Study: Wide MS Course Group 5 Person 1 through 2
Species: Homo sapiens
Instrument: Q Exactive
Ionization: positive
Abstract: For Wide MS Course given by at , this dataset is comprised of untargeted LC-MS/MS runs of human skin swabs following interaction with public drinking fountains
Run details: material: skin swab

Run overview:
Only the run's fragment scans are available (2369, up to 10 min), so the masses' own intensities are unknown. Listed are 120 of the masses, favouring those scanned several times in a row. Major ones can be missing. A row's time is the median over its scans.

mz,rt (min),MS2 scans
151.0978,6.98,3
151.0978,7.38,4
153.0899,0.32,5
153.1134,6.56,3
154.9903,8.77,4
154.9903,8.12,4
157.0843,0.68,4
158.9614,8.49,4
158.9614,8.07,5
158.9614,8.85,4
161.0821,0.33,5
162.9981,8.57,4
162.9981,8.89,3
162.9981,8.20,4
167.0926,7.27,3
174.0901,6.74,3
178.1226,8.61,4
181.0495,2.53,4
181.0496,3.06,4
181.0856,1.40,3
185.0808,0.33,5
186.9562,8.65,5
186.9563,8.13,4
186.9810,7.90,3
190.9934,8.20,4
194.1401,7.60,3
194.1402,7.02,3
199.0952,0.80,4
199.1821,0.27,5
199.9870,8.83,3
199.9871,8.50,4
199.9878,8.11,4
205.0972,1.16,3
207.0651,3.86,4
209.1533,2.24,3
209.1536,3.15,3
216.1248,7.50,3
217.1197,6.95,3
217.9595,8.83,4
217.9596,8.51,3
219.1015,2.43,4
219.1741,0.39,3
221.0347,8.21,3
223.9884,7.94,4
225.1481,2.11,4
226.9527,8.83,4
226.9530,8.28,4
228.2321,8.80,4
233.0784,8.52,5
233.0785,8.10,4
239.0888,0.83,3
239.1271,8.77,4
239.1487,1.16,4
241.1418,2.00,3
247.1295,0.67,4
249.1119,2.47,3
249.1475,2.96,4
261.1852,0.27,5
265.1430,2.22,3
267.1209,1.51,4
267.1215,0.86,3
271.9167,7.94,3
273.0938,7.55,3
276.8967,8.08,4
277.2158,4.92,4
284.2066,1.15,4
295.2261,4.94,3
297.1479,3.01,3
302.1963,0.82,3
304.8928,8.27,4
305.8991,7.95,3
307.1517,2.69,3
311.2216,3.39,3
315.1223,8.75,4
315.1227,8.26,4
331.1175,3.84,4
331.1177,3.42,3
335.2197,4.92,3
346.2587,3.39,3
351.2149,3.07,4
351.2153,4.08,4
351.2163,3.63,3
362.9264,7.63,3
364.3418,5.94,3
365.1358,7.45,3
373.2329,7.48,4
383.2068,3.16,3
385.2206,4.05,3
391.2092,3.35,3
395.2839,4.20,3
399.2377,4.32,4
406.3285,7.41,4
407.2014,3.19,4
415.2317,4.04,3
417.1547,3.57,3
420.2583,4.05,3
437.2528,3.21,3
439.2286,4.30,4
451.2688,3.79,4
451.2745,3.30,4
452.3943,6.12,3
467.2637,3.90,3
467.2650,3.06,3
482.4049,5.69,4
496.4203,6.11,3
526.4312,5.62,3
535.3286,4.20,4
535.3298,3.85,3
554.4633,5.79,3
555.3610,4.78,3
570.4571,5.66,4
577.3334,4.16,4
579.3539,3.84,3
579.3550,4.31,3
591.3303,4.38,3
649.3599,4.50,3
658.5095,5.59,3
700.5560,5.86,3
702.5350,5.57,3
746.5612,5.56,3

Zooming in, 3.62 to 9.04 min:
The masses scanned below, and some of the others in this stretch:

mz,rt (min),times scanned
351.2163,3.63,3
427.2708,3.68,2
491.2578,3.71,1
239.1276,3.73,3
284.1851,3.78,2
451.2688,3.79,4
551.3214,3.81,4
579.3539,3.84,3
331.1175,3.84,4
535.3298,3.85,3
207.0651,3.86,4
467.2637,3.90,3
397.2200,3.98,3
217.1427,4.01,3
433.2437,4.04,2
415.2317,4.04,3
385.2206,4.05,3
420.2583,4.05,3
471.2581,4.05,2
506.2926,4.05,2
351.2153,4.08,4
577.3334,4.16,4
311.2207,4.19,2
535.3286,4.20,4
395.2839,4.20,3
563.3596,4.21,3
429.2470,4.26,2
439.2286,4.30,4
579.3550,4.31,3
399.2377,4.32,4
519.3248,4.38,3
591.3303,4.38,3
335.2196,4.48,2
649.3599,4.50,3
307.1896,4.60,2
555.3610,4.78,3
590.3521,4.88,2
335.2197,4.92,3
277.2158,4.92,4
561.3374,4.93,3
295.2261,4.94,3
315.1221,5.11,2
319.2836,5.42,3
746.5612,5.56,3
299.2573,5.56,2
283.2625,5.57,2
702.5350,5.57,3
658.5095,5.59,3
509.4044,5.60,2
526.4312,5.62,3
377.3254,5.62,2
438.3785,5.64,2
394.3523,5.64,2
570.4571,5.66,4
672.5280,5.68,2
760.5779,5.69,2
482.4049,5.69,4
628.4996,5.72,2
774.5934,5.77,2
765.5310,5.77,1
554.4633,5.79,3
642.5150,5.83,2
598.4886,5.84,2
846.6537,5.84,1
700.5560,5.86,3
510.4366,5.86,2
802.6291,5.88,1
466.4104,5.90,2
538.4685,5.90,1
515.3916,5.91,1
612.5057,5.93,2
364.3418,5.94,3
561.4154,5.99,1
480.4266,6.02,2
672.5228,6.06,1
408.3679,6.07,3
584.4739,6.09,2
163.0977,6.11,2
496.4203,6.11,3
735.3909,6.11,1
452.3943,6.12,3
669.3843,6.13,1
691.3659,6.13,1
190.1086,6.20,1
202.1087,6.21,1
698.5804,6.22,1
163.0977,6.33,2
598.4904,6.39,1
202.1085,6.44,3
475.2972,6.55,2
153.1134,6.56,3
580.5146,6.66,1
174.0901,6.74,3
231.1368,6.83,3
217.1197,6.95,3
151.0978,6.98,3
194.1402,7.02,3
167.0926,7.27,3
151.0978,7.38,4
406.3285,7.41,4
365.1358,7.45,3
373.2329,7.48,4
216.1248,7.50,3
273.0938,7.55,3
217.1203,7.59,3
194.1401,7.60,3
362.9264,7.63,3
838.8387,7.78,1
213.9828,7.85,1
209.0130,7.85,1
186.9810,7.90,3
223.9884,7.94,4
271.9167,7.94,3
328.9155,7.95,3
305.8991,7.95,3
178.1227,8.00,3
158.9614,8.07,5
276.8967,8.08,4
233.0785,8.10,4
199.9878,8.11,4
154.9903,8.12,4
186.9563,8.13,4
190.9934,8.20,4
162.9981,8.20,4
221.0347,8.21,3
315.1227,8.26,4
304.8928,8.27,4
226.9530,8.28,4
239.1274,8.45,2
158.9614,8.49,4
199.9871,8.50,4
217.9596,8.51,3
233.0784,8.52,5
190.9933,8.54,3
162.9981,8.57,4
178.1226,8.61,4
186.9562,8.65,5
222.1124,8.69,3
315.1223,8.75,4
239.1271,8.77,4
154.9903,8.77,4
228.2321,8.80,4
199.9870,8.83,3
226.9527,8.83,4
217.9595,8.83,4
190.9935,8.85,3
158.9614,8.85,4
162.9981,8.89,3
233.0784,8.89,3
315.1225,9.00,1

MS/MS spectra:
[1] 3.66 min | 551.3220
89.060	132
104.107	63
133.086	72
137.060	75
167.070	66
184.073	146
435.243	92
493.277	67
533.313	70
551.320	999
Precursor loses H2O to 533.313. Fragments with one fitting formula: 133.086 C6H13O3+, 104.107 C5H14NO+, 89.060 C4H9O2+. Often a marker: 133.086 (polyethylene glycol unit), 104.107 (choline), 89.060 (polyethylene glycol unit); isomers are possible.

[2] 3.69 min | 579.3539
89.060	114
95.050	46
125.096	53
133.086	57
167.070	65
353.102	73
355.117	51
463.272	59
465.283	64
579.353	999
Fragments with one fitting formula: 133.086 C6H13O3+, 125.096 C8H13O+, 95.050 C6H7O+, 89.060 C4H9O2+. Often a marker: 133.086 (polyethylene glycol unit), 89.060 (polyethylene glycol unit); isomers are possible.

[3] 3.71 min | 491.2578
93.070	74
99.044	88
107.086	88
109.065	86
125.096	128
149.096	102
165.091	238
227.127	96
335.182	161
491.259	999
Fragments with one fitting formula: 149.096 C10H13O+, 125.096 C8H13O+, 109.065 C7H9O+, 107.086 C8H11+, 99.044 C5H7O2+, 93.070 C7H9+.

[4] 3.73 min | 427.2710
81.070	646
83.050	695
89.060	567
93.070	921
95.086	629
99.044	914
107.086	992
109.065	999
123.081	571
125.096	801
Fragments with one fitting formula: 125.096 C8H13O+, 109.065 C7H9O+, 107.086 C8H11+, 99.044 C5H7O2+, 95.086 C7H11+, 93.070 C7H9+, 89.060 C4H9O2+, 83.050 C5H7O+, 81.070 C6H9+. Often a marker: 89.060 (polyethylene glycol unit); isomers are possible.

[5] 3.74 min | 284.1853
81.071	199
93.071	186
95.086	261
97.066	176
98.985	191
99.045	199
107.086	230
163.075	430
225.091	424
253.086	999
The ion is C15H26NO4+. A better scan would help confirm this. Much of the strong signal is not assigned to this ion.

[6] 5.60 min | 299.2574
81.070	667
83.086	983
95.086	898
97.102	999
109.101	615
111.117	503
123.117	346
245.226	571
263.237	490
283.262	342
The ion is C18H35O3+. May be an in-source fragment.
Annotated peaks:
  81.070 = C6H9+
  83.086 = C6H11+
  95.086 = C7H11+
  97.102 = C7H13+
  109.101 = C8H13+
  111.117 = C8H15+
  123.117 = C9H15+
  245.226 = C18H29+ (loss of 3 H2O)
  263.237 = C18H31O+ (loss of 2 H2O)

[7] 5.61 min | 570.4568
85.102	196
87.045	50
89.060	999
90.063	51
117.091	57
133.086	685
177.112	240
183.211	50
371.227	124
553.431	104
Level 3: related to the [M+NH4]+ ion of Polidocanol, CCCCCCCCCCCCOCCOCCOCCOCCOCCOCCOCCOCCOCCO, with -CH2O (-30.0106 Da). Formula C29H60O9, [M+NH4]+. The formula is firmer than the structure.
Annotated peaks:
  85.102 = C6H13+
  87.045 = C4H7O2+
  89.060 = C4H9O2+
  117.091 = C6H13O2+
  133.086 = C6H13O3+
  177.112 = C8H17O4+
  183.211 = C13H27+
  371.227 = C16H35O9+
  553.431 = C29H61O9+ (loss of NH3)

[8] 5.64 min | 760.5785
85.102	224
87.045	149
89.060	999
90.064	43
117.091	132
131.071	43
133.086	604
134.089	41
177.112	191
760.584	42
Ion C38H82NO13+, likely [M+NH4]+ of C38H78O13; structure open.
Annotated peaks:
  85.102 = C6H13+
  87.045 = C4H7O2+
  89.060 = C4H9O2+
  117.091 = C6H13O2+
  131.071 = C6H11O3+
  133.086 = C6H13O3+
  177.112 = C8H17O4+
  760.584 = C38H82NO13+ (precursor)

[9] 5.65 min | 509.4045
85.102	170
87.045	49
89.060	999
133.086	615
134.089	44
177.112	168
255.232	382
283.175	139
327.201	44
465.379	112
Ion C27H57O8+, likely [M+H]+ of C27H56O8; structure open.
Candidates for C27H56O8 [M+H]+, with the chance of each:
  0.11 CCCCCCCCCCCCCOCCOCCOCCOCCOCCOCCOCCO
  0.05 CC(C)CCCCCCCCCCOCCOCCOCCOCCOCCOCCOCCO
  0.84 something else
Annotated peaks:
  85.102 = C6H13+
  87.045 = C4H7O2+
  255.232 = C16H31O2+
  283.175 = C12H27O7+
  327.201 = C14H31O8+
  465.379 = C25H53O7+ (loss of C2H4O)

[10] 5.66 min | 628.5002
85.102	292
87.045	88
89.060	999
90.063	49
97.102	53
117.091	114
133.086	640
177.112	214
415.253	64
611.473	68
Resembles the [M+NH4]+ spectrum of Polidocanol (CCCCCCCCCCCCOCCOCCOCCOCCOCCOCCOCCOCCOCCO, m/z 600.4681); the precursor differs by +C2H4. So [M+NH4]+ of C32H66O10. Suggests C2H4 more (chain two carbons longer, or two methyls). The link is tentative.
Annotated peaks:
  85.102 = C6H13+
  87.045 = C4H7O2+
  89.060 = C4H9O2+
  97.102 = C7H13+
  117.091 = C6H13O2+
  133.086 = C6H13O3+
  177.112 = C8H17O4+
  415.253 = C18H39O10+
  611.473 = C32H67O10+ (loss of NH3)

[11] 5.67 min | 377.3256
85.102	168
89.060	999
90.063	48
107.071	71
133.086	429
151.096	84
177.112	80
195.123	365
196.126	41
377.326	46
Ion C21H45O5+, likely [M+H]+ of C21H44O5; structure open. Likely class: Organooxygen compounds.
Candidates for C21H44O5 [M+H]+, with the chance of each:
  0.43 2-[2-[2-(2-tridecoxyethoxy)ethoxy]ethoxy]ethanol, CCCCCCCCCCCCCOCCOCCOCCOCCO
  0.05 2-[2-[2-[2-(11-methyldodecoxy)ethoxy]ethoxy]ethoxy]ethanol, CC(C)CCCCCCCCCCOCCOCCOCCOCCO
  0.52 something else
Annotated peaks:
  85.102 = C6H13+
  107.071 = C4H11O3+
  151.096 = C6H15O4+
  195.123 = C8H19O5+
  377.326 = C21H45O5+ (precursor)

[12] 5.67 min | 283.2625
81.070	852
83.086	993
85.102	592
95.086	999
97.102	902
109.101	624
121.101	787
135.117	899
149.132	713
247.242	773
The ion is C18H35O2+.
Annotated peaks:
  81.070 = C6H9+
  83.086 = C6H11+
  85.102 = C6H13+
  95.086 = C7H11+
  97.102 = C7H13+
  109.101 = C8H13+
  121.101 = C9H13+
  135.117 = C10H15+
  149.132 = C11H17+
  247.242 = C18H31+ (loss of 2 H2O)

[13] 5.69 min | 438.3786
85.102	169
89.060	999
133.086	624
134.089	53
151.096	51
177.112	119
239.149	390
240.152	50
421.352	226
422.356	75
Ion C23H52NO6+, likely [M+NH4]+ of C23H48O6; structure open.
Annotated peaks:
  85.102 = C6H13+
  151.096 = C6H15O4+
  239.149 = C10H23O6+
  421.352 = C23H49O6+ (loss of NH3)

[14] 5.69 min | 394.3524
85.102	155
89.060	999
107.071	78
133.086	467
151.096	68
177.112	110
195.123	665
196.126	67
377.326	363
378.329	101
Elutes with scan 11, and the two masses fit one molecule, C21H44O5, as [M+H]+ there and [M+NH4]+ here. That would make the ion C21H48NO5+.
Annotated peaks:
  85.102 = C6H13+
  107.071 = C4H11O3+
  151.096 = C6H15O4+
  195.123 = C8H19O5+
  377.326 = C21H45O5+ (loss of NH3)

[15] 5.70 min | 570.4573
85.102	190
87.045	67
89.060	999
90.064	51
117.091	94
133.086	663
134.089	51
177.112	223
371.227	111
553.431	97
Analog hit: Polidocanol | CCCCCCCCCCCCOCCOCCOCCOCCOCCOCCOCCOCCOCCO | [M+NH4]+ | delta -30.0106 | -CH2O. So [M+NH4]+ of C29H60O9. Treat the relationship as a lead only.
Annotated peaks:
  85.102 = C6H13+
  87.045 = C4H7O2+
  89.060 = C4H9O2+
  117.091 = C6H13O2+
  133.086 = C6H13O3+
  177.112 = C8H17O4+
  371.227 = C16H35O9+
  553.431 = C29H61O9+ (loss of NH3)

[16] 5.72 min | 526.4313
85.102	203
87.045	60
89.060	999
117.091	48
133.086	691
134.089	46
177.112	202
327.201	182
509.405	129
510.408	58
Appears at about the same time as scan 9, and the two masses fit one molecule, C27H56O8, as [M+H]+ there and [M+NH4]+ here. So this ion is probably C27H60NO8+.
Candidates for C27H56O8 [M+NH4]+, with the chance of each:
  0.19 CCCCCCCCCCCCCOCCOCCOCCOCCOCCOCCOCCO
  0.10 CCCCCCCCCCCC(C)OCCOCCOCCOCCOCCOCCOCCO (in silico)
  0.71 something else
Annotated peaks:
  85.102 = C6H13+
  87.045 = C4H7O2+
  117.091 = C6H13O2+
  327.201 = C14H31O8+
  509.405 = C27H57O8+ (loss of NH3)

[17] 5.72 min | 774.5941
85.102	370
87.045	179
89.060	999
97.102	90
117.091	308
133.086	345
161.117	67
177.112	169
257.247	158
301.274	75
Ion C39H84NO13+, likely [M+NH4]+ of C39H80O13; structure open. Likely class: Organooxygen compounds.
Candidates for C39H80O13 [M+NH4]+, with the chance of each:
  0.49 CCCCCCCCCCCCCCCOCCOCCOCCOCCOCCOCCOCCOCCOCCOCCOCCOCCO
  0.51 something else
Annotated peaks:
  85.102 = C6H13+
  87.045 = C4H7O2+
  89.060 = C4H9O2+
  97.102 = C7H13+
  117.091 = C6H13O2+
  133.086 = C6H13O3+
  161.117 = C8H17O3+
  177.112 = C8H17O4+
  257.247 = C16H33O2+
  301.274 = C18H37O3+

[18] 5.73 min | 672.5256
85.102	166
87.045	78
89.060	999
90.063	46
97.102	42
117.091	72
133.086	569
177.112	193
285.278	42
Ion C34H74NO11+, likely [M+NH4]+ of C34H70O11; structure open. Likely class: Organooxygen compounds.
Candidates for C34H70O11 [M+NH4]+, with the chance of each:
  0.50 CCCCCCCCCCCCCCOCCOCCOCCOCCOCCOCCOCCOCCOCCOCCO
  0.50 something else
Annotated peaks:
  85.102 = C6H13+
  87.045 = C4H7O2+
  89.060 = C4H9O2+
  97.102 = C7H13+
  117.091 = C6H13O2+
  133.086 = C6H13O3+
  177.112 = C8H17O4+
  285.278 = C18H37O2+

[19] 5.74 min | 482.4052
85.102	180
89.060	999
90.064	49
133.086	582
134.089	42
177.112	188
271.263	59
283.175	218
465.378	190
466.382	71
Ion C25H56NO7+, likely [M+NH4]+ of C25H52O7; structure open. Likely class: Organooxygen compounds.
Annotated peaks:
  85.102 = C6H13+
  283.175 = C12H27O7+
  465.378 = C25H53O7+ (loss of NH3)

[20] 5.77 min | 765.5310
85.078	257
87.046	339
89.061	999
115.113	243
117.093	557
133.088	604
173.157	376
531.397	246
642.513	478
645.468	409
The ion is C38H78NaO13+. This ion alone may not settle the call.

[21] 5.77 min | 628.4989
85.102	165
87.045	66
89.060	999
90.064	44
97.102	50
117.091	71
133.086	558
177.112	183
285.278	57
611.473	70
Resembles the [M+NH4]+ spectrum of Polidocanol (CCCCCCCCCCCCOCCOCCOCCOCCOCCOCCOCCOCCOCCO, m/z 600.4681); the precursor differs by +C2H4. Likely C32H66O10, observed as [M+NH4]+. Reads as C2H4 more (chain two carbons longer, or two methyls). The link is tentative.
Annotated peaks:
  85.102 = C6H13+
  87.045 = C4H7O2+
  89.060 = C4H9O2+
  97.102 = C7H13+
  117.091 = C6H13O2+
  133.086 = C6H13O3+
  177.112 = C8H17O4+
  285.278 = C18H37O2+
  611.473 = C32H67O10+ (loss of NH3)

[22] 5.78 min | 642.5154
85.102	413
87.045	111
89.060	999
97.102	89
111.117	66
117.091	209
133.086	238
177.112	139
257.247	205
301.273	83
The ion is C33H72NO10+.
Annotated peaks:
  85.102 = C6H13+
  87.045 = C4H7O2+
  89.060 = C4H9O2+
  97.102 = C7H13+
  111.117 = C8H15+
  117.091 = C6H13O2+
  133.086 = C6H13O3+
  177.112 = C8H17O4+
  257.247 = C16H33O2+
  301.273 = C18H37O3+

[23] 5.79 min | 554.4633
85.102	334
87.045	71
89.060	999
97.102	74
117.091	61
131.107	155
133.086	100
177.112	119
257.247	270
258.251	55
The ion is C29H64NO8+. Likely class: Organooxygen compounds.
Annotated peaks:
  85.102 = C6H13+
  87.045 = C4H7O2+
  97.102 = C7H13+
  117.091 = C6H13O2+
  131.107 = C7H15O2+
  257.247 = C16H33O2+

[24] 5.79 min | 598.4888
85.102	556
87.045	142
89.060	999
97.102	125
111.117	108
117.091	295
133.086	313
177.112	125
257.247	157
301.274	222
The ion is C31H68NO9+. Likely class: Organooxygen compounds.
Annotated peaks:
  85.102 = C6H13+
  87.045 = C4H7O2+
  97.102 = C7H13+
  111.117 = C8H15+
  117.091 = C6H13O2+
  257.247 = C16H33O2+
  301.274 = C18H37O3+

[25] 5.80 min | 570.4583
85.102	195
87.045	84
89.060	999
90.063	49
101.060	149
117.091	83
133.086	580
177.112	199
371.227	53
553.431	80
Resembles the [M+NH4]+ spectrum of Polidocanol (CCCCCCCCCCCCOCCOCCOCCOCCOCCOCCOCCOCCOCCO, m/z 600.4681); the precursor differs by -CH2O. Ion C29H64NO9+, neutral C29H60O9. The scaffold is a hypothesis.
Annotated peaks:
  85.102 = C6H13+
  87.045 = C4H7O2+
  89.060 = C4H9O2+
  101.060 = C5H9O2+
  117.091 = C6H13O2+
  133.086 = C6H13O3+
  177.112 = C8H17O4+
  371.227 = C16H35O9+
  553.431 = C29H61O9+ (loss of NH3)

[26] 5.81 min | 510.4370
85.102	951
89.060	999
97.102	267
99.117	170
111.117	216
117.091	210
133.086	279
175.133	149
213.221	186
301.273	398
[M+NH4]+ of C27H56O7; a weak lead is CCCCCCCCCCCCCCCOCCOCCOCCOCCOCCOCCO or something close to it. Likely class: Organooxygen compounds.
Annotated peaks:
  85.102 = C6H13+
  97.102 = C7H13+
  99.117 = C7H15+
  111.117 = C8H15+
  117.091 = C6H13O2+
  175.133 = C9H19O3+
  213.221 = C14H29O+

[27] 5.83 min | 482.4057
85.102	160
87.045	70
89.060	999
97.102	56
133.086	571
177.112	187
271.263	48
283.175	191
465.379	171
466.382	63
Ion C25H56NO7+, likely [M+NH4]+ of C25H52O7; structure open. Likely class: Organooxygen compounds.
Annotated peaks:
  85.102 = C6H13+
  87.045 = C4H7O2+
  97.102 = C7H13+
  283.175 = C12H27O7+
  465.379 = C25H53O7+ (loss of NH3)

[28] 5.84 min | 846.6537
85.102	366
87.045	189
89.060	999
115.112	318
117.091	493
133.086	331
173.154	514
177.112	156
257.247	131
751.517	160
Ion C43H92NO14+, likely [M+NH4]+ of C43H88O14; structure open.
Annotated peaks:
  85.102 = C6H13+
  87.045 = C4H7O2+
  89.060 = C4H9O2+
  115.112 = C7H15O+
  117.091 = C6H13O2+
  133.086 = C6H13O3+
  173.154 = C10H21O2+
  177.112 = C8H17O4+
  257.247 = C16H33O2+

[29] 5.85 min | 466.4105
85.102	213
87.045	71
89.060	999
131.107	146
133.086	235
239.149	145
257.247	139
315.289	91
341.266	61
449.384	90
Ion C25H56NO6+, likely [M+NH4]+ of C25H52O6; structure open. Likely class: Organooxygen compounds.
Candidates for C25H52O6 [M+NH4]+, with the chance of each:
  0.11 CCCCCCCCCCCCOCCOCCOCC(C)OCC(C)OCC(C)O (in silico)
  0.06 CCCCCCCCCCCCOCC(C)OCC(C)OCC(C)OCCOCCO
  0.83 something else
Annotated peaks:
  85.102 = C6H13+
  87.045 = C4H7O2+
  131.107 = C7H15O2+
  239.149 = C10H23O6+
  449.384 = C25H53O6+ (loss of NH3)

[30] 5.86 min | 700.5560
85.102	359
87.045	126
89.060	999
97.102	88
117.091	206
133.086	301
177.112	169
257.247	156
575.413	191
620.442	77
Ion C36H78NO11+, likely [M+NH4]+ of C36H74O11; structure open.
Candidates for C36H74O11 [M+NH4]+, with the chance of each:
  0.50 CCCCCCCCCCCCCCCCOCCOCCOCCOCCOCCOCCOCCOCCOCCOCCO
  0.50 something else
Annotated peaks:
  85.102 = C6H13+
  87.045 = C4H7O2+
  89.060 = C4H9O2+
  97.102 = C7H13+
  117.091 = C6H13O2+
  133.086 = C6H13O3+
  177.112 = C8H17O4+
  257.247 = C16H33O2+

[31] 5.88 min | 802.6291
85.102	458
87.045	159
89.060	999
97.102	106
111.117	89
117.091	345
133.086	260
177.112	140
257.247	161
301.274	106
[M+NH4]+ of C41H84O13; a weak lead is CCCCCCCCCCCCCCCCCOCCOCCOCCOCCOCCOCCOCCOCCOCCOCCOCCOCCO or something close to it. Likely class: Organooxygen compounds.
Annotated peaks:
  85.102 = C6H13+
  87.045 = C4H7O2+
  89.060 = C4H9O2+
  97.102 = C7H13+
  111.117 = C8H15+
  117.091 = C6H13O2+
  133.086 = C6H13O3+
  177.112 = C8H17O4+
  257.247 = C16H33O2+
  301.274 = C18H37O3+

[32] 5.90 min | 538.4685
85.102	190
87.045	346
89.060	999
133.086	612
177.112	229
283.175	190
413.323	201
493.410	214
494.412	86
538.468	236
Best ion formula, uncertain: C29H64NO7+. The call may need more than this one scan.
Candidates for C29H60O7 [M+NH4]+, with the chance of each:
  0.22 CCCCCCCCCCCCCCOCC(C)OCC(C)OCC(C)OCCOCCOCCO
  0.78 something else
Annotated peaks:
  85.102 = C6H13+
  87.045 = C4H7O2+
  283.175 = C12H27O7+
  493.410 = C27H57O7+ (loss of C2H7N)
  538.468 = C29H64NO7+ (precursor)

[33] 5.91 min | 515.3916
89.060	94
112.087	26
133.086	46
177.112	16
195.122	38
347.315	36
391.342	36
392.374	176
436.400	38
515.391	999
Appears at about the same time as scan 26, and together they fit one molecule, C27H56O7, as [M+NH4]+ there and [M+Na]+ here. The ion is then C27H56NaO7+.
Annotated peaks:
  195.122 = C8H19O5+
  347.315 = C20H43O4+
  391.342 = C22H47O5+
  515.391 = C27H56NaO7+ (precursor)

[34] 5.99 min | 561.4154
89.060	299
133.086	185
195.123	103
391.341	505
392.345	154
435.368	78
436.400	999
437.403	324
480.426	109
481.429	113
Fragments with one fitting formula: 133.086 C6H13O3+, 89.060 C4H9O2+. Often a marker: 133.086 (polyethylene glycol unit), 89.060 (polyethylene glycol unit); isomers are possible.

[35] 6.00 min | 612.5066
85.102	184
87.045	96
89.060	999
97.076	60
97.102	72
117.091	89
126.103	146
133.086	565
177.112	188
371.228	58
Ion C32H70NO9+, likely [M+NH4]+ of C32H66O9; structure open. Likely class: Organooxygen compounds.
Candidates for C32H66O9 [M+NH4]+, with the chance of each:
  0.52 CCCCCCCCCCCCCCCCOCCOCCOCCOCCOCCOCCOCCOCCO
  0.48 something else
Annotated peaks:
  85.102 = C6H13+
  87.045 = C4H7O2+
  97.102 = C7H13+
  117.091 = C6H13O2+
  371.228 = C16H35O9+

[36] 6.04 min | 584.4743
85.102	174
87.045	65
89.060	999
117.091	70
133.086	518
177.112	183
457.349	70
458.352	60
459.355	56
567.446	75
The ion is C30H66NO9+. Likely class: Organooxygen compounds.
Annotated peaks:
  85.102 = C6H13+
  87.045 = C4H7O2+
  89.060 = C4H9O2+
  117.091 = C6H13O2+
  133.086 = C6H13O3+
  177.112 = C8H17O4+
  567.446 = C30H63O9+ (loss of NH3)

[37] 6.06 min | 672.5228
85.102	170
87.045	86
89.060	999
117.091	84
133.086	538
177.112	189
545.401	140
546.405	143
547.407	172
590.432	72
[M+NH4]+ of C34H70O11; a weak lead is CCCCCCCCCCCCCCOCCOCCOCCOCCOCCOCCOCCOCCOCCOCCO or something close to it. Likely class: Organooxygen compounds.
Candidates for C34H70O11 [M+NH4]+, with the chance of each:
  0.38 CCCCCCCCCCCCCCOCCOCCOCCOCCOCCOCCOCCOCCOCCOCCO
  0.62 something else
Annotated peaks:
  85.102 = C6H13+
  87.045 = C4H7O2+
  89.060 = C4H9O2+
  117.091 = C6H13O2+
  133.086 = C6H13O3+
  177.112 = C8H17O4+

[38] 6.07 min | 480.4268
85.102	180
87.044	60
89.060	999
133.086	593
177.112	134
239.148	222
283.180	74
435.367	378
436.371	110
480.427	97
Ion C26H58NO6+, likely [M+NH4]+ of C26H54O6; structure open.
Candidates for C26H54O6 [M+NH4]+, with the chance of each:
  0.51 2-[2-[2-[2-(2-hexadecoxyethoxy)ethoxy]ethoxy]ethoxy]ethanol, CCCCCCCCCCCCCCCCOCCOCCOCCOCCOCCO
  0.49 something else
Annotated peaks:
  85.102 = C6H13+
  87.044 = C4H7O2+
  239.148 = C10H23O6+
  435.367 = C24H51O6+ (loss of C2H7N)
  480.427 = C26H58NO6+ (precursor)

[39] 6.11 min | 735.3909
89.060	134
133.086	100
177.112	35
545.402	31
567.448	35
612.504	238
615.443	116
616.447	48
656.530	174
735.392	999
Fragments with one fitting formula: 133.086 C6H13O3+, 89.060 C4H9O2+. Often a marker: 133.086 (polyethylene glycol unit), 89.060 (polyethylene glycol unit); isomers are possible.

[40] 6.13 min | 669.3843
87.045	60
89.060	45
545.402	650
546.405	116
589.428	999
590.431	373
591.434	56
[M+Na]+ of C30H62O12S; a weak lead is CCCCCCCCCCCCCCOCCOCCOCCOCCOCCOCCOCCOCCOS(=O)(=O)O or something close to it.
Annotated peaks:
  87.045 = C4H7O2+
  89.060 = C4H9O2+
  545.402 = C28H58NaO8+
  589.428 = C30H62NaO9+ (loss of SO3)

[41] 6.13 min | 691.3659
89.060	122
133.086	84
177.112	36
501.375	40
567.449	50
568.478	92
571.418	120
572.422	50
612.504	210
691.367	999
Comes out with scan 40, and together they fit one molecule, C30H62O12S, as [M+Na]+ there and [M+2Na-H]+ here. From this scan alone: Fragments with one fitting formula: 133.086 C6H13O3+, 89.060 C4H9O2+. Often a marker: 133.086 (polyethylene glycol unit), 89.060 (polyethylene glycol unit); isomers are possible.

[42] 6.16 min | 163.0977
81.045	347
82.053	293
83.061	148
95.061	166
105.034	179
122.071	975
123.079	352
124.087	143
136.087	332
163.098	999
The ion is C8H11N4+.
Annotated peaks:
  81.045 = C4H5N2+ (loss of C4H6N2)
  83.061 = C4H7N2+ (loss of C4H4N2)
  95.061 = C5H7N2+ (loss of C3H4N2)
  122.071 = C6H8N3+ (loss of C2H3N)
  124.087 = C6H10N3+ (loss of C2HN)
  136.087 = C7H10N3+ (loss of HCN)
  163.098 = C8H11N4+ (precursor)

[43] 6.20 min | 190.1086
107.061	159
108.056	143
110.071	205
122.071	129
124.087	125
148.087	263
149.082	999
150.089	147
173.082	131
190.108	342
The ion is C9H12N5+.
Annotated peaks:
  107.061 = C6H7N2+ (loss of C3H5N3)
  108.056 = C5H6N3+ (loss of C4H6N2)
  110.071 = C5H8N3+ (loss of C4H4N2)
  122.071 = C6H8N3+ (loss of C3H4N2)
  124.087 = C6H10N3+ (loss of C3H2N2)
  148.087 = C8H10N3+ (loss of CH2N2)
  149.082 = C7H9N4+ (loss of C2H3N)
  173.082 = C9H9N4+ (loss of NH3)
  190.108 = C9H12N5+ (precursor)

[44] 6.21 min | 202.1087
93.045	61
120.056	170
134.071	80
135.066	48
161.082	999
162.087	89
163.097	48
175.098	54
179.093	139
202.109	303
The ion is C10H12N5+.
Annotated peaks:
  93.045 = C5H5N2+
  120.056 = C6H6N3+ (loss of C4H6N2)
  134.071 = C7H8N3+ (loss of C3H4N2)
  161.082 = C8H9N4+ (loss of C2H3N)
  163.097 = C8H11N4+ (loss of C2HN)
  175.098 = C9H11N4+ (loss of HCN)
  202.109 = C10H12N5+ (precursor)

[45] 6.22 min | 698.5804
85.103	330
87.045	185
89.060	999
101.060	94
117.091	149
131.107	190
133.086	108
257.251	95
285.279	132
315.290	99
Ion C37H80NO10+, likely [M+NH4]+ of C37H76O10; structure open. Likely class: Organooxygen compounds.
Candidates for C37H76O10 [M+NH4]+, with the chance of each:
  0.10 CCCCCCCCCCCCCCOCC(C)OCC(C)OCC(C)OCC(C)OCC(C)OCCOCCOCCOCCO
  0.90 something else
Annotated peaks:
  87.045 = C4H7O2+
  101.060 = C5H9O2+
  117.091 = C6H13O2+
  131.107 = C7H15O2+
  285.279 = C18H37O2+
  315.290 = C19H39O3+

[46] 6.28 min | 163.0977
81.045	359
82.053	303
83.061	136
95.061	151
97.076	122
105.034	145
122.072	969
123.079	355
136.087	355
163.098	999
The ion is C8H11N4+.
Annotated peaks:
  81.045 = C4H5N2+ (loss of C4H6N2)
  83.061 = C4H7N2+ (loss of C4H4N2)
  95.061 = C5H7N2+ (loss of C3H4N2)
  97.076 = C5H9N2+ (loss of C3H2N2)
  122.072 = C6H8N3+ (loss of C2H3N)
  136.087 = C7H10N3+ (loss of HCN)
  163.098 = C8H11N4+ (precursor)

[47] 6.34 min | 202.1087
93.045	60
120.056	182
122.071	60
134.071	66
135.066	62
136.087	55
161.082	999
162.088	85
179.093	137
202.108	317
The ion is C10H12N5+.
Annotated peaks:
  93.045 = C5H5N2+
  120.056 = C6H6N3+ (loss of C4H6N2)
  122.071 = C6H8N3+ (loss of C4H4N2)
  134.071 = C7H8N3+ (loss of C3H4N2)
  136.087 = C7H10N3+ (loss of C3H2N2)
  161.082 = C8H9N4+ (loss of C2H3N)
  202.108 = C10H12N5+ (precursor)

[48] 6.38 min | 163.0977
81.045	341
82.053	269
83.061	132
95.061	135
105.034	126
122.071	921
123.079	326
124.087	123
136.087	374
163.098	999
The ion is C8H11N4+.
Annotated peaks:
  81.045 = C4H5N2+ (loss of C4H6N2)
  83.061 = C4H7N2+ (loss of C4H4N2)
  95.061 = C5H7N2+ (loss of C3H4N2)
  122.071 = C6H8N3+ (loss of C2H3N)
  124.087 = C6H10N3+ (loss of C2HN)
  136.087 = C7H10N3+ (loss of HCN)
  163.098 = C8H11N4+ (precursor)

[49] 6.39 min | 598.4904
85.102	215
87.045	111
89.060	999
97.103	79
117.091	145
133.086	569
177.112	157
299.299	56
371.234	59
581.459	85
[M+NH4]+ of C31H64O9; a weak lead is CCCCCCCCCCCCCCCOCCOCCOCCOCCOCCOCCOCCOCCO or something close to it. Likely class: Organooxygen compounds.
Annotated peaks:
  85.102 = C6H13+
  87.045 = C4H7O2+
  117.091 = C6H13O2+

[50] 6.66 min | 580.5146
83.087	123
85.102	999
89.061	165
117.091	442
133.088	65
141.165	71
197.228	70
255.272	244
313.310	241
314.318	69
Fragments with one fitting formula: 117.091 C6H13O2+, 85.102 C6H13+.

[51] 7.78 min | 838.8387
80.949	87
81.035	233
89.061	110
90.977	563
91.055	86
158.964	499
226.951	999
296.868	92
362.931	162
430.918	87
Unassigned.

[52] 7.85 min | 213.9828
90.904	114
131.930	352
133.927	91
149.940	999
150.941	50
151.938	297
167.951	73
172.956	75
Likely inorganic or metal-containing ion.

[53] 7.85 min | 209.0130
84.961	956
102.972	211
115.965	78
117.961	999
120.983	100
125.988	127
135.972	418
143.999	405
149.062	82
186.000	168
Likely inorganic or metal-containing ion.

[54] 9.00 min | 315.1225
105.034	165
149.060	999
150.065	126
[M+H]+ of C18H18O5; best candidate, uncertain: Diethylene glycol dibenzoate, O=C(OCCOCCOC(=O)c1ccccc1)c1ccccc1.
Candidates for C18H18O5 [M+H]+, with the chance of each:
  0.57 Diethylene glycol dibenzoate, O=C(OCCOCCOC(=O)c1ccccc1)c1ccccc1
  0.43 something else
Annotated peaks:
  105.034 = C7H5O+
  149.060 = C9H9O2+

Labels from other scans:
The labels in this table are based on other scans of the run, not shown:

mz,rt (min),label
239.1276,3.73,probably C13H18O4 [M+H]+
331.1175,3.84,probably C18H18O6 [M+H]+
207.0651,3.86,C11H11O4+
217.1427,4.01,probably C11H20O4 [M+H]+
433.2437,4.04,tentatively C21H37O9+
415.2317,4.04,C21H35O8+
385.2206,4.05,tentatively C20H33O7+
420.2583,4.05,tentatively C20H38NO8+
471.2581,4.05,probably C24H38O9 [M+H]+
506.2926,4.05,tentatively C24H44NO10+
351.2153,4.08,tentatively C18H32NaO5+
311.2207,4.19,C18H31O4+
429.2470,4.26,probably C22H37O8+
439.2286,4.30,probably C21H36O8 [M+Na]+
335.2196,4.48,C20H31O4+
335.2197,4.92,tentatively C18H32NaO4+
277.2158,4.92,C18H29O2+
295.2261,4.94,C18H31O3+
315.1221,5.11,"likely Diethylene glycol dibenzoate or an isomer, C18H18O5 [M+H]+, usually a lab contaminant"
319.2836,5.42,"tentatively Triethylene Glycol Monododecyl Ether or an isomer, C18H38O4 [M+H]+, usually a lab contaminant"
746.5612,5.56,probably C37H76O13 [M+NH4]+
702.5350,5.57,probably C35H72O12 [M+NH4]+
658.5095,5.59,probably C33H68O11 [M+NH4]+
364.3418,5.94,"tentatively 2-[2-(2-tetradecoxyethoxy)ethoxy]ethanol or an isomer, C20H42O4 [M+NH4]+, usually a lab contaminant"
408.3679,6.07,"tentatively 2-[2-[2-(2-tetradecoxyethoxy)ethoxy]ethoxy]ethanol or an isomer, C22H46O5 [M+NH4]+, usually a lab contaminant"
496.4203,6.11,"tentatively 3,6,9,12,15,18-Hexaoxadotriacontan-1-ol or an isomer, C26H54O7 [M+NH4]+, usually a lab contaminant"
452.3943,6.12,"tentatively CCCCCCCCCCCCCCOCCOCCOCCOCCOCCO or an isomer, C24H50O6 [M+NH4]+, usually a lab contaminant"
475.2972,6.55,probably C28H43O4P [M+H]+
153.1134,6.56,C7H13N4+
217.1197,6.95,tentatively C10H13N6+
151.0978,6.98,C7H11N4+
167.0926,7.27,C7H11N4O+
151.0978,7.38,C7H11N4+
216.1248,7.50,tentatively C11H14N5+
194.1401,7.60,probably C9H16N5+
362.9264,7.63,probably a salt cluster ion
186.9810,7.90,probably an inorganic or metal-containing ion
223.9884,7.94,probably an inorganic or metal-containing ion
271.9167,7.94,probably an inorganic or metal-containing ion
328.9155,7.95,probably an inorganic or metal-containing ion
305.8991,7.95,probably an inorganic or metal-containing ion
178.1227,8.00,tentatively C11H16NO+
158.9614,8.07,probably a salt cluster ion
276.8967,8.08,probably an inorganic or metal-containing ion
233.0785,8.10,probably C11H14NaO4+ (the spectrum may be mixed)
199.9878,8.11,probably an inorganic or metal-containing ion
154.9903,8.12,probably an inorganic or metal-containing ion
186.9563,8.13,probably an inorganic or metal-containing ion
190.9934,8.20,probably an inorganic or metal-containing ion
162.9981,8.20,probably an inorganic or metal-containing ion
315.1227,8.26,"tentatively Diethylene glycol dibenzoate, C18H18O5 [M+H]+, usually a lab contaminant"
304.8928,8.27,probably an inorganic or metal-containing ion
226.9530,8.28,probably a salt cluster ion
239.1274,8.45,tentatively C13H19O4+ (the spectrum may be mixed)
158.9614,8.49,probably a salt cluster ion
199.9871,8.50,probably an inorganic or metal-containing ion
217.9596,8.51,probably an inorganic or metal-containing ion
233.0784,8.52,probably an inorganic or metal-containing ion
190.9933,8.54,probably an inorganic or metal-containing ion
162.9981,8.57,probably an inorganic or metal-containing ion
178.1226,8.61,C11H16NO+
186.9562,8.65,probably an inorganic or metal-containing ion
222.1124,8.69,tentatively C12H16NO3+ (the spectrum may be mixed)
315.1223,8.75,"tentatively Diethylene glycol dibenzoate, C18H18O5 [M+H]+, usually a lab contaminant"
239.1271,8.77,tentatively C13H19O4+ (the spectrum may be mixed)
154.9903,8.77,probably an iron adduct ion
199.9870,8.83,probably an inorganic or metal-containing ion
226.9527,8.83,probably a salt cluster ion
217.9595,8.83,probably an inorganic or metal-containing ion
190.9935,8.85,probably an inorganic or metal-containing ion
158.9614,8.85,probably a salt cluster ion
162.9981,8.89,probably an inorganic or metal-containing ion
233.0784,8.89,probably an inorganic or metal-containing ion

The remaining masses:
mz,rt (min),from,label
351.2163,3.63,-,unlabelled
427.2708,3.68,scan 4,unlabelled
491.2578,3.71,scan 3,unlabelled
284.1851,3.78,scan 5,probably C15H26NO4+ (the spectrum may be mixed)
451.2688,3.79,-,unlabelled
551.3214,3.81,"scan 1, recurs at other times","unlabelled (perhaps background, or a peak's tail)"
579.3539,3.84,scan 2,unlabelled
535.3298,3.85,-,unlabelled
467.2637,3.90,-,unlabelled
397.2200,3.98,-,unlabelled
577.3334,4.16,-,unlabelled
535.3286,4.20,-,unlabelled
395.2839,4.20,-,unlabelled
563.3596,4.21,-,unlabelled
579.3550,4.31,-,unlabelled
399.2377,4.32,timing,probably [M+H-H2O]+ of the molecule that gives 439.2286 (C21H36O8)
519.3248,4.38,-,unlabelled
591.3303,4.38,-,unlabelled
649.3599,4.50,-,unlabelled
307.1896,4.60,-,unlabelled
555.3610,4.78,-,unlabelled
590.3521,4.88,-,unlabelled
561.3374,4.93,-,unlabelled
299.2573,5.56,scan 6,C18H35O3+
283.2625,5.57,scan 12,C18H35O2+
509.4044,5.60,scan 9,"probably C27H56O8 [M+H]+, in a PEG-type series, so probably a contaminant"
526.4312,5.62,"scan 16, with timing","probably [M+NH4]+ of the molecule that gives 509.4044 (C27H56O8), in a PEG-type series, so probably a contaminant"
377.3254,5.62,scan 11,"probably C21H44O5 [M+H]+, in a PEG-type series, so probably a contaminant"
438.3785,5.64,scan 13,"probably C23H48O6 [M+NH4]+, in a PEG-type series, so probably a contaminant"
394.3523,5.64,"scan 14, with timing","probably [M+NH4]+ of the molecule that gives 377.3254 (C21H44O5), in a PEG-type series, so probably a contaminant"
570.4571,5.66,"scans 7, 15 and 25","probably C29H60O9 [M+NH4]+, in a PEG-type series, so probably a contaminant"
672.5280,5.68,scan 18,"probably C34H70O11 [M+NH4]+, in a PEG-type series, so probably a contaminant"
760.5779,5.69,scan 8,"probably C38H78O13 [M+NH4]+, in a PEG-type series, so probably a contaminant"
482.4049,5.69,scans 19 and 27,"probably C25H52O7 [M+NH4]+, in a PEG-type series, so probably a contaminant"
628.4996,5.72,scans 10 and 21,"probably C32H66O10 [M+NH4]+, in a PEG-type series, so probably a contaminant"
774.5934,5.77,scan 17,"probably C39H80O13 [M+NH4]+, in a PEG-type series, so probably a contaminant"
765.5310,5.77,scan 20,probably C38H78NaO13+
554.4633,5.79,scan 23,"C29H64NO8+, in a PEG-type series, so probably a contaminant"
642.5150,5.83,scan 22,"C33H72NO10+, in a PEG-type series, so probably a contaminant"
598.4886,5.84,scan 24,"C31H68NO9+, in a PEG-type series, so probably a contaminant"
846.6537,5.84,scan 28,probably C43H88O14 [M+NH4]+
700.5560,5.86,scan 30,"probably C36H74O11 [M+NH4]+, in a PEG-type series, so probably a contaminant"
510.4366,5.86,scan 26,"tentatively CCCCCCCCCCCCCCCOCCOCCOCCOCCOCCOCCO or an isomer, C27H56O7 [M+NH4]+, usually a lab contaminant"
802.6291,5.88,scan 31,"tentatively CCCCCCCCCCCCCCCCCOCCOCCOCCOCCOCCOCCOCCOCCOCCOCCOCCOCCO or an isomer, C41H84O13 [M+NH4]+, usually a lab contaminant"
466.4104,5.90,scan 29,"probably C25H52O6 [M+NH4]+, in a PEG-type series, so probably a contaminant"
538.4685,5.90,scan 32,tentatively C29H64NO7+
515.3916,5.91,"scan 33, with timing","probably [M+Na]+ of the molecule that gives 510.4366 (tentatively CCCCCCCCCCCCCCCOCCOCCOCCOCCOCCOCCO or an isomer), usually a lab contaminant"
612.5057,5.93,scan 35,"probably C32H66O9 [M+NH4]+, in a PEG-type series, so probably a contaminant"
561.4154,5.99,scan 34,unlabelled
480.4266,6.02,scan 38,"probably C26H54O6 [M+NH4]+, in a PEG-type series, so probably a contaminant"
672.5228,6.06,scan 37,"tentatively CCCCCCCCCCCCCCOCCOCCOCCOCCOCCOCCOCCOCCOCCOCCO or an isomer, C34H70O11 [M+NH4]+, usually a lab contaminant"
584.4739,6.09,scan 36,"C30H66NO9+, in a PEG-type series, so probably a contaminant"
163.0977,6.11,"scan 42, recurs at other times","C8H11N4+ (perhaps background, or a peak's tail)"
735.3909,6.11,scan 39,unlabelled
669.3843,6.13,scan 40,"tentatively CCCCCCCCCCCCCCOCCOCCOCCOCCOCCOCCOCCOCCOS(=O)(=O)O or an isomer, C30H62O12S [M+Na]+, usually a lab contaminant"
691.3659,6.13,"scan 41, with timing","probably [M+2Na-H]+ of the molecule that gives 669.3843 (C30H62O12S), usually a lab contaminant"
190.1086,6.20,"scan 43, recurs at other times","C9H12N5+ (perhaps background, or a peak's tail)"
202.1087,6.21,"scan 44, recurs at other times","C10H12N5+ (perhaps background, or a peak's tail)"
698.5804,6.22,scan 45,probably C37H76O10 [M+NH4]+
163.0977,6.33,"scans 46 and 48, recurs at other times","C8H11N4+ (perhaps background, or a peak's tail)"
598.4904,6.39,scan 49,"tentatively CCCCCCCCCCCCCCCOCCOCCOCCOCCOCCOCCOCCOCCO or an isomer, C31H64O9 [M+NH4]+, usually a lab contaminant"
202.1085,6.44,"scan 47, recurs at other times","C10H12N5+ (perhaps background, or a peak's tail)"
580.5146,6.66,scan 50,unlabelled
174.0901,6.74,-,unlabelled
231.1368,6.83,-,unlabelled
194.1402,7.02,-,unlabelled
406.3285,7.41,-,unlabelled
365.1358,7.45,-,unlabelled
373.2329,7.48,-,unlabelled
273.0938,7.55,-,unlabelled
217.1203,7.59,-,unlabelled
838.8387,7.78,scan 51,unlabelled
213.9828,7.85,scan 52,probably an inorganic or metal-containing ion
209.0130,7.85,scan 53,probably an inorganic or metal-containing ion
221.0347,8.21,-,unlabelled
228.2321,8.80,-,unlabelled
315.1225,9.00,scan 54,"tentatively Diethylene glycol dibenzoate, C18H18O5 [M+H]+, usually a lab contaminant"

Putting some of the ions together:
- At 4.30 min, 2 masses probably come from one molecule, C21H36O8: 439.2286 [M+Na]+ and 399.2377 [M+H-H2O]+.
- At 5.60 min, 2 masses probably come from one molecule, C27H56O8, in a PEG-type series, so probably a contaminant: 509.4044 [M+H]+ and 526.4312 [M+NH4]+.
- At 5.62 min, 2 masses probably come from one molecule, C21H44O5, in a PEG-type series, so probably a contaminant: 377.3254 [M+H]+ and 394.3523 [M+NH4]+.
- At 5.86 min, 2 masses probably come from one molecule, tentatively CCCCCCCCCCCCCCCOCCOCCOCCOCCOCCOCCO or an isomer (C27H56O7), usually a lab contaminant: 510.4366 [M+NH4]+ and 515.3916 [M+Na]+.
- At 6.13 min, 2 masses probably come from one molecule, tentatively CCCCCCCCCCCCCCOCCOCCOCCOCCOCCOCCOCCOCCOS(=O)(=O)O or an isomer (C30H62O12S), usually a lab contaminant: 669.3843 [M+Na]+ and 691.3659 [M+2Na-H]+.